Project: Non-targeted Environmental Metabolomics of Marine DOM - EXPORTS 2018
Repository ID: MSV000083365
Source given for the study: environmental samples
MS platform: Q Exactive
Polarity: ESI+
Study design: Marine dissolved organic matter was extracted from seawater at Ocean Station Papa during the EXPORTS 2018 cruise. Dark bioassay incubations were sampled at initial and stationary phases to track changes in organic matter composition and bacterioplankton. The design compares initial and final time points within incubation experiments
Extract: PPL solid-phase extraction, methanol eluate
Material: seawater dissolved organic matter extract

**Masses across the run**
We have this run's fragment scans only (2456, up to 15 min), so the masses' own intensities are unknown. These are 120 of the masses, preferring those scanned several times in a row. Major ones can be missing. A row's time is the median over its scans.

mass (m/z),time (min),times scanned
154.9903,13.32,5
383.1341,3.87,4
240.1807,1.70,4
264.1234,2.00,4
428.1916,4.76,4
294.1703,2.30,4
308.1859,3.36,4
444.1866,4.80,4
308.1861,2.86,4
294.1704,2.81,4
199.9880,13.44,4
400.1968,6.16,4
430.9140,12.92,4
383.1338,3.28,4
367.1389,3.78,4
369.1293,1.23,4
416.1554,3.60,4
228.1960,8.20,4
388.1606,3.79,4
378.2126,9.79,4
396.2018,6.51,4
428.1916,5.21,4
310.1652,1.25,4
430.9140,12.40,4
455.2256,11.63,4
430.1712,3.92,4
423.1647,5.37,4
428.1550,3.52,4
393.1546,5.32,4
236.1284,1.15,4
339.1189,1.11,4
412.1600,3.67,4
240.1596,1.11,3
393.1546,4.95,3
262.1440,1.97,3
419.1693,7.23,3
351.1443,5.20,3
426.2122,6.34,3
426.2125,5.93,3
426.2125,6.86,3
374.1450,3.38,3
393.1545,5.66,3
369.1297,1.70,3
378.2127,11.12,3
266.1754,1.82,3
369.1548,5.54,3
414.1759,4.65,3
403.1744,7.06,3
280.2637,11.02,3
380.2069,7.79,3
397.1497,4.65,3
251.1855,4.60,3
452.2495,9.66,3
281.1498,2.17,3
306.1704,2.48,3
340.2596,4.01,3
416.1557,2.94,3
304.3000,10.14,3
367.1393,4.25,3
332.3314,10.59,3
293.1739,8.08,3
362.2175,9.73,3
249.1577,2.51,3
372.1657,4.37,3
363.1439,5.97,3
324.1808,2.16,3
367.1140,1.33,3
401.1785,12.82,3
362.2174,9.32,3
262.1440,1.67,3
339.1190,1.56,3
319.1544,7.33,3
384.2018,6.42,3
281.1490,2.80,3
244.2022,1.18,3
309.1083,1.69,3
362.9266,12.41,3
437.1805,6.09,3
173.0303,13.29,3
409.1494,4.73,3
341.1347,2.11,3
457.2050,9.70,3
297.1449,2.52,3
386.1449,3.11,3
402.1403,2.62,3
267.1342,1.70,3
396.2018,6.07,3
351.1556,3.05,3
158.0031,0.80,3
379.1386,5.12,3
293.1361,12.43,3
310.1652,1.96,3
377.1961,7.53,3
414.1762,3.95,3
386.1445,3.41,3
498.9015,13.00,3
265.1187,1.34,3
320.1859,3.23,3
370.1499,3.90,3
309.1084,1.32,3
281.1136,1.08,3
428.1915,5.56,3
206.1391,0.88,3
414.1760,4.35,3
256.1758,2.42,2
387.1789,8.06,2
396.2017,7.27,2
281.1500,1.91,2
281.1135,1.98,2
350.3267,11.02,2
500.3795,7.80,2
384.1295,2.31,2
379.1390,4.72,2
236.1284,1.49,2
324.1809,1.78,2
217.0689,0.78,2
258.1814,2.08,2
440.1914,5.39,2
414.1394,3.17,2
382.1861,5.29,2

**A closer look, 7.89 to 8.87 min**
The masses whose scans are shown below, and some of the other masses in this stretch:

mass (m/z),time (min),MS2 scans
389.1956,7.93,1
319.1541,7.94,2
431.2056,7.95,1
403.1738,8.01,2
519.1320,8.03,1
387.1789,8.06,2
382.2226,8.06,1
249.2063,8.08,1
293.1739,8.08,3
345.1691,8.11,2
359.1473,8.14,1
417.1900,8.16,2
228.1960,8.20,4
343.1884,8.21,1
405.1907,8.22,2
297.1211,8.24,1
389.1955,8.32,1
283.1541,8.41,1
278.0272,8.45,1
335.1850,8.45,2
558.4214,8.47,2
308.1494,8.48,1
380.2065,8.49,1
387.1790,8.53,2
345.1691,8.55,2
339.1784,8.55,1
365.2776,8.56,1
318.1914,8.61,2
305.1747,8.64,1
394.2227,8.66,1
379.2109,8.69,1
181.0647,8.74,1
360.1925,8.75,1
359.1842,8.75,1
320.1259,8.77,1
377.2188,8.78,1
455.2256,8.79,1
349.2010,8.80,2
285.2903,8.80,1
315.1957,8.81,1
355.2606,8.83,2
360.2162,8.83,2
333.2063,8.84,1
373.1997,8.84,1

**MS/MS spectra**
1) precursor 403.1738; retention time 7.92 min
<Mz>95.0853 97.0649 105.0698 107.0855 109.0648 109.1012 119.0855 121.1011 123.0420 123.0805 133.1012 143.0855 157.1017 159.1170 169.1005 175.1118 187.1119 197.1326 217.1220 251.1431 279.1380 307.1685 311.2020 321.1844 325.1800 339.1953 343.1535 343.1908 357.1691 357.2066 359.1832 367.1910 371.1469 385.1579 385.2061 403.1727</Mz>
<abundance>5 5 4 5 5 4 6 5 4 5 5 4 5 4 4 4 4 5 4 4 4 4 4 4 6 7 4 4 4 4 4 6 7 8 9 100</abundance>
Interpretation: Mass differences fit CH4O to 371.1469, CO2 to 359.1832, CH2O2 to 357.1691, C2H4O2 to 343.1535. Tentative composition C20H28NaO7+. This ion alone may not settle the call.

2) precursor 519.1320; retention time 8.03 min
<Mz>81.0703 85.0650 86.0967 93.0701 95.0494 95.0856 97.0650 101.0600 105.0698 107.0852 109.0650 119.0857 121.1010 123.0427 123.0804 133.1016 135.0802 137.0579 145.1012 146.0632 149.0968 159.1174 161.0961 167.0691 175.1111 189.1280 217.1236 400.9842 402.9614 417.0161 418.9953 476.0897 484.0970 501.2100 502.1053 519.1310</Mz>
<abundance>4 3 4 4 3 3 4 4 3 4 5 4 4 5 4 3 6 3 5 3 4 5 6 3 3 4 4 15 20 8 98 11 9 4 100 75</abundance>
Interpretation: Mass differences fit NH3 to 502.1053. Low-mass fragments fit 135.0802 C9H11O+. No confident formula. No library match.

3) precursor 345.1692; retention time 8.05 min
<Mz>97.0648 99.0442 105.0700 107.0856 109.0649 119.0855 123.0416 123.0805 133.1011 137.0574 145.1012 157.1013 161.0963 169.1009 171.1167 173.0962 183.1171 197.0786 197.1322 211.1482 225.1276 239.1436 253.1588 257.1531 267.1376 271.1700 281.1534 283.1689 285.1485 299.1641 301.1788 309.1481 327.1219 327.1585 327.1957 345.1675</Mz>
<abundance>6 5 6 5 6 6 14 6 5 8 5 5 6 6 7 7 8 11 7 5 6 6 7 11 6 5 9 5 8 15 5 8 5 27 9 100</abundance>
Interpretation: Mass differences fit H2O to 327.1585, CH2O2 to 299.1641, C2H4O2 to 285.1485, CH2O2 + H2O to 281.1534. Low-mass fragments fit 171.1167 C13H15+, 169.1009 C13H13+, 123.0805 C8H11O+, 119.0855 C9H11+, 105.0700 C8H9+. No confident formula. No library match.

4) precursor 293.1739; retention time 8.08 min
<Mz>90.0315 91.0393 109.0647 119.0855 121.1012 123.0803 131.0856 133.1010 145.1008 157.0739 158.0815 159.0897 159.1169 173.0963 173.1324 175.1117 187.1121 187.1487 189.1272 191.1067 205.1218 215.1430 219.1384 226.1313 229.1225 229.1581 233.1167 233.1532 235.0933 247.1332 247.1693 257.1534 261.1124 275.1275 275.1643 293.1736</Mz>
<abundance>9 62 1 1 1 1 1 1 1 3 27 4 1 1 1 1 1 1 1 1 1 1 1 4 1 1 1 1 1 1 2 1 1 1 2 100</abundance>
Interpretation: Tentative composition C17H25O4+. A better scan would help confirm this.

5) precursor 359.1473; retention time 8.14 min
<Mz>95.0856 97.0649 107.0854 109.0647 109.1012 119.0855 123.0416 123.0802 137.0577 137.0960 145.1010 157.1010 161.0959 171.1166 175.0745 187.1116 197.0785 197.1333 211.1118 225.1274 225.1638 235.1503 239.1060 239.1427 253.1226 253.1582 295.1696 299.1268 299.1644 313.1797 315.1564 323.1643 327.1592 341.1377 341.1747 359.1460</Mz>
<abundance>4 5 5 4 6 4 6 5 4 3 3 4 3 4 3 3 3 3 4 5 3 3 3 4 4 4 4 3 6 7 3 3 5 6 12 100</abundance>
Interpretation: Mass differences fit H2O to 341.1377, CO2 to 315.1564, C2H4O2 to 299.1268. Tentative composition C18H24NaO6+. A better scan would help confirm this.

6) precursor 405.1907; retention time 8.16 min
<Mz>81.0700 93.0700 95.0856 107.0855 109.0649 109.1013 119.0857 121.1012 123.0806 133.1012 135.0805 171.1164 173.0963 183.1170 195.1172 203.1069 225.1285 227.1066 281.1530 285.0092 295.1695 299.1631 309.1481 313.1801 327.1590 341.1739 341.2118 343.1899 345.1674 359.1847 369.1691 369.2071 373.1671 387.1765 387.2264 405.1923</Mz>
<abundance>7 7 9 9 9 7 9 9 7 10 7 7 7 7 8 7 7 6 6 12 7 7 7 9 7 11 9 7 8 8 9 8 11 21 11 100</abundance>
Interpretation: Mass differences fit 2 H2O to 369.1691, CH2O2 to 359.1847, CH2O2 + H2O to 341.1739. Ion C22H29O7+, likely [M+H]+ of C22H28O7; structure open.
Possible structures (probability): C=C1C(=O)C23CC1CCC2C12COC(O)C1C(C)(C)C(OC(C)=O)CC2OC3=O as [M+H]+ 37%; Xerophilusin G, C=C1C(=O)C23C(O)C1CCC2C12COC3(O)C(O)C1C(C)(COC(C)=O)CCC2O as [M+H-H2O]+ 8%; not listed 55%

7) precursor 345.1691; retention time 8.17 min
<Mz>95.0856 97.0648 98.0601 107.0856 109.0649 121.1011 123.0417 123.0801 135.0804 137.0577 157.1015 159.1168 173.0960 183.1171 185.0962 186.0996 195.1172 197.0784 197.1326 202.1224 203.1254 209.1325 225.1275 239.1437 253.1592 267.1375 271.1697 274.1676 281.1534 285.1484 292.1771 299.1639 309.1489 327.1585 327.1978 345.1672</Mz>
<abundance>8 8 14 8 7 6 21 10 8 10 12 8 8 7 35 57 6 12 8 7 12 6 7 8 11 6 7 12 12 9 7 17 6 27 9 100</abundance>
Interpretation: Mass differences fit H2O to 327.1585, CH2O2 to 299.1639, C2H4O2 to 285.1484, CH2O2 + H2O to 281.1534. Low-mass fragments fit 157.1015 C12H13+, 135.0804 C9H11O+, 123.0801 C8H11O+, 107.0856 C8H11+, 98.0601 C5H8NO+. No confident formula. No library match.

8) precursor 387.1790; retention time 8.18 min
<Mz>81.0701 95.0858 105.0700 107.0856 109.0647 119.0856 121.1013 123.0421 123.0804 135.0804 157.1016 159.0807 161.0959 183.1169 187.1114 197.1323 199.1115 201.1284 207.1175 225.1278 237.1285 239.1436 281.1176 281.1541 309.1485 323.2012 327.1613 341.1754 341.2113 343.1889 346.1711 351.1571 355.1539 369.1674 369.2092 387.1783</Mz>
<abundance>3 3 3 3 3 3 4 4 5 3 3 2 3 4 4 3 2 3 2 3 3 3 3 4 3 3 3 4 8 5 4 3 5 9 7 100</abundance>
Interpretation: Mass differences fit H2O to 369.1674, CH4O to 355.1539, 2 H2O to 351.1571, CO2 to 343.1889. Ion C20H28NaO6+, likely [M+Na]+ of C20H28O6; structure open. A better scan would help confirm this.

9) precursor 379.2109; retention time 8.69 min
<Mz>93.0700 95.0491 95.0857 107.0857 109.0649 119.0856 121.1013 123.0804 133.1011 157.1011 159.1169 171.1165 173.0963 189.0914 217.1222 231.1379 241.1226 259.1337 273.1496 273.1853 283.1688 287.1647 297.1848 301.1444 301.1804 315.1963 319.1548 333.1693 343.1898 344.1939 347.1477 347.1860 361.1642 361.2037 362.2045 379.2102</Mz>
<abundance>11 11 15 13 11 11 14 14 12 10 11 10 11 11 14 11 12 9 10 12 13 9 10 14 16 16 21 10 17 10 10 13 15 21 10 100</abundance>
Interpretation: Mass differences fit 2 H2O to 343.1898, C2H6O to 333.1693. Tentative composition C21H31O6+. A better scan would help confirm this.

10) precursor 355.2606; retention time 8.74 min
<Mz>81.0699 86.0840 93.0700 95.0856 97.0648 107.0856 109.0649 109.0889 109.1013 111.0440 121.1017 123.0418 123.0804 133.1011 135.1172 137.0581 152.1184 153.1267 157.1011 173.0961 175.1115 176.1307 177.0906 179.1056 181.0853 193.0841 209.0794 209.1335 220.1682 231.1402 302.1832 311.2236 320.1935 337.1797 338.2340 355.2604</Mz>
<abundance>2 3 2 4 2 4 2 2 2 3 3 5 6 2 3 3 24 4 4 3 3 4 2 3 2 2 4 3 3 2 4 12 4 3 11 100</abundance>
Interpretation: Mass differences fit NH3 to 338.2340. Low-mass fragments fit 152.1184 C8H14N3+, 123.0804 C8H11O+, 121.1017 C9H13+, 107.0856 C8H11+, 95.0856 C7H11+. No confident formula. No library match.

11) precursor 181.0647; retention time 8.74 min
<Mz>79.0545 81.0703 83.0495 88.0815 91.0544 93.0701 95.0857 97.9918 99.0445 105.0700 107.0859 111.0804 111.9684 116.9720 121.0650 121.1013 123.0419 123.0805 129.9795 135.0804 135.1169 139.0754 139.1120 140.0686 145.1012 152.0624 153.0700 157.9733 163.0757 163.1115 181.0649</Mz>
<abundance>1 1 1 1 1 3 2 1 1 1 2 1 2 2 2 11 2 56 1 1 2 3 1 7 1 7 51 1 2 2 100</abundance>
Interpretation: Mass differences fit CO to 153.0700. Tentative composition C13H9O+.

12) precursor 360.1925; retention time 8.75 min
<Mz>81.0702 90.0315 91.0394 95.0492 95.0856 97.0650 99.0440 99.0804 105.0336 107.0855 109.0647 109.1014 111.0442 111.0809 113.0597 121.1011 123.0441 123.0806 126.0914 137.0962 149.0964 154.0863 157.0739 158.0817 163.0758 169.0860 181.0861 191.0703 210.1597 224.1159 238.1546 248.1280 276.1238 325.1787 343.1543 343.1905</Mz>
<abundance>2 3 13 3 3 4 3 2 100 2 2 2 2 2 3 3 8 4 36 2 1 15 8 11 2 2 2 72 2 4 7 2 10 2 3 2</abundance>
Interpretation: Low-mass fragments fit 158.0817 C7H12NO3+, 154.0863 C8H12NO2+, 126.0914 C7H12NO+, 123.0441 C7H7O2+, 91.0394 C3H7O3+. Candidate ion formulas, none certain: C19H26N3O4+, score 0.30. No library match.

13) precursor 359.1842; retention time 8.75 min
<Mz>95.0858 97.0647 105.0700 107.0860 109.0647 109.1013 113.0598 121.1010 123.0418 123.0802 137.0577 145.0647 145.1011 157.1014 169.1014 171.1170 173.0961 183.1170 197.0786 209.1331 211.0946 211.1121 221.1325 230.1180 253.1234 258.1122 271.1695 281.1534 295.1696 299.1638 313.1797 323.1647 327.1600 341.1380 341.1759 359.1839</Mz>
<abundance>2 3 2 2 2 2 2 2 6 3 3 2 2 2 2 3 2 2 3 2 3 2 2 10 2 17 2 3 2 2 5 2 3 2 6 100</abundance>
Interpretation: Mass differences fit CH2O2 to 313.1797, C2H4O2 to 299.1638. Tentative composition C21H27O5+. A better scan would help confirm this.
Possible structures (probability): COC(=O)C1=CCCC2C1(C)CCC(C)C21CC(c2ccoc2)OC1=O as [M+H]+ 11%; COC1C(O)(C(C)C)CC2OC23C2(C)CCC4=C(COC4=O)C2CC2OC213 as [M+H-H2O]+ 4%; picrasin B, COC1=C(C)C2CC(=O)OC3CC4C(C)CC(O)C(=O)C4(C)C(C1=O)C32C as [M+H-H2O]+ 3%; COC1C23OC2CC2C4=C(CCC2(C)C3=CC2OC21C(C)C)C(=O)OC4 as [M+H]+ 3%; not listed 79%

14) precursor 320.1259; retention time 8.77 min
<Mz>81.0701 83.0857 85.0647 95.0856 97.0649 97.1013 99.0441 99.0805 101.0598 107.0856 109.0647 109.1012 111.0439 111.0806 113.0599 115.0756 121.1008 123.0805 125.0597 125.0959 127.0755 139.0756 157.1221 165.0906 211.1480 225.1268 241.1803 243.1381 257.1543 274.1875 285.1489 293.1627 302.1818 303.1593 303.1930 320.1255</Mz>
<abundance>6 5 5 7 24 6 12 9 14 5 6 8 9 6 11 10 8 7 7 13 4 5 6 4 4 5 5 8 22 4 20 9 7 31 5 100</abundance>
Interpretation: Low-mass fragments fit 125.0959 C8H13O+, 113.0599 C6H9O2+, 101.0598 C5H9O2+, 99.0441 C5H7O2+, 97.0649 C6H9O+. No confident formula. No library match.

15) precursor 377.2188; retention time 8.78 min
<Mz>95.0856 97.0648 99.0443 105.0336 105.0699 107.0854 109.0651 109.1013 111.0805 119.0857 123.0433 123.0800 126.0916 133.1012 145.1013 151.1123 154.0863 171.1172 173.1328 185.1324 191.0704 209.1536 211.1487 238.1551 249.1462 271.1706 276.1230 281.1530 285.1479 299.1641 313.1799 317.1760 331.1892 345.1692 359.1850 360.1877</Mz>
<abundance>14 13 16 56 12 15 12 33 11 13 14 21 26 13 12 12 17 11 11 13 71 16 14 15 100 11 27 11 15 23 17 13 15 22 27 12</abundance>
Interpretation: Composition C19H29N4O4+; not identified further. A better scan would help confirm this.

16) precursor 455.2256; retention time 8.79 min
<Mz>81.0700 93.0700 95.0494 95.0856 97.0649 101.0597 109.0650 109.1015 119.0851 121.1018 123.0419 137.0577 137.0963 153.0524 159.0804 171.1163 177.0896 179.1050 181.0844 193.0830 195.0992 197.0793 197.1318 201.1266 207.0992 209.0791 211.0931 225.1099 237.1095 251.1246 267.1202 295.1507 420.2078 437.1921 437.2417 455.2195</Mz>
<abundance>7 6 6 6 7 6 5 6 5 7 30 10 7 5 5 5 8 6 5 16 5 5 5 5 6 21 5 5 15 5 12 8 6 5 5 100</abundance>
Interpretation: Low-mass fragments fit 137.0963 C9H13O+, 97.0649 C6H9O+, 95.0494 C6H7O+, 93.0700 C7H9+, 81.0700 C6H9+. No confident formula. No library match.

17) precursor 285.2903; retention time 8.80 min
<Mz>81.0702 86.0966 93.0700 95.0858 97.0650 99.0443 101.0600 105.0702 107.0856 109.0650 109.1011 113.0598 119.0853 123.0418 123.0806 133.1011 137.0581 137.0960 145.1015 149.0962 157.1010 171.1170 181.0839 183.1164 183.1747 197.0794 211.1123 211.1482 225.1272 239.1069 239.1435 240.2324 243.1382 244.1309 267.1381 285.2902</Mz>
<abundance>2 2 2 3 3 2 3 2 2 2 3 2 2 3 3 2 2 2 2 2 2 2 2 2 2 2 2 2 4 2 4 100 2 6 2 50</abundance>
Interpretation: Mass differences fit C2H7N to 240.2324. Tentative composition C17H37N2O+.

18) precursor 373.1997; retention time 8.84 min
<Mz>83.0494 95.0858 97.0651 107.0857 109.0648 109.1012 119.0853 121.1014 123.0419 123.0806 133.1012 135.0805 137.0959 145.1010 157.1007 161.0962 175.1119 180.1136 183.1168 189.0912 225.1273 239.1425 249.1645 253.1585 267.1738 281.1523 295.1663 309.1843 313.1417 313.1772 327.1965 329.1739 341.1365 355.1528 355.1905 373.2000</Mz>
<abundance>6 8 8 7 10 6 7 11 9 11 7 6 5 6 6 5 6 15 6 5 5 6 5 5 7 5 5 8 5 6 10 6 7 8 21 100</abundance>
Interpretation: Mass differences fit CH2O2 + H2O to 309.1843. Ion C20H30NaO5+, likely [M+Na]+ of C20H30O5; structure open. This ion alone may not settle the call.

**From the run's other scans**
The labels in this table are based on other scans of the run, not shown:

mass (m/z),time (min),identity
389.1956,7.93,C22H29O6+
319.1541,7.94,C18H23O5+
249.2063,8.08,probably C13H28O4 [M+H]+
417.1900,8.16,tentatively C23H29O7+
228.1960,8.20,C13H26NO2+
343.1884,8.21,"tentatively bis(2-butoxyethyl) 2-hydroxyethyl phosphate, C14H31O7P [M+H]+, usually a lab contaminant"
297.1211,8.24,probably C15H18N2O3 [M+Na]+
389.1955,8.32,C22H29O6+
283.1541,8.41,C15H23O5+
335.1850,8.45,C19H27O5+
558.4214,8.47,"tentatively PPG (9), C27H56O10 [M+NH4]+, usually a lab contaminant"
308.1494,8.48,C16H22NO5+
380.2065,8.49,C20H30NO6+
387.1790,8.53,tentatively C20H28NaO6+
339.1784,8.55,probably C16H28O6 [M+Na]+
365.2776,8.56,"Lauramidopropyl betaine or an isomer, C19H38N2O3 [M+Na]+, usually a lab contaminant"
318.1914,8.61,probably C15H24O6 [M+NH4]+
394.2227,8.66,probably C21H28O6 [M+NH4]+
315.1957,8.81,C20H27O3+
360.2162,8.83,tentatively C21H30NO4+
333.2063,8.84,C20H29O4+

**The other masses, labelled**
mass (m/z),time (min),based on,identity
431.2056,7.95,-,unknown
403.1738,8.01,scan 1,tentatively C20H28NaO7+
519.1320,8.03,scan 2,unknown
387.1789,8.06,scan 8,probably C20H28O6 [M+Na]+
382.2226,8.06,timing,probably [M+NH4]+ of the molecule that gives 387.1789 (C20H28O6)
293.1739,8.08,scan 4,tentatively C17H25O4+
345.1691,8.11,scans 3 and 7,unknown
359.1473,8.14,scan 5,tentatively C18H24NaO6+
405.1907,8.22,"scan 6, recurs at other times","probably C22H28O7 [M+H]+ (perhaps background, or a peak's tail)"
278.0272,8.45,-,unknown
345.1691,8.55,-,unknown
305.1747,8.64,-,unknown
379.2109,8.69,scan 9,tentatively C21H31O6+
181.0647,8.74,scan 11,tentatively C13H9O+
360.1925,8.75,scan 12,unknown
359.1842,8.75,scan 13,tentatively C21H27O5+
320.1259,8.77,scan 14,unknown
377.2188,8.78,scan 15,probably C19H29N4O4+
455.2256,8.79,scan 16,unknown
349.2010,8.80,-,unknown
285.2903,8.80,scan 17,tentatively C17H37N2O+
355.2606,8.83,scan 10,unknown
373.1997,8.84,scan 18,probably C20H30O5 [M+Na]+

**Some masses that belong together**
- At 8.06 min, 2 masses probably come from one molecule, C20H28O6: 387.1789 [M+Na]+ and 382.2226 [M+NH4]+.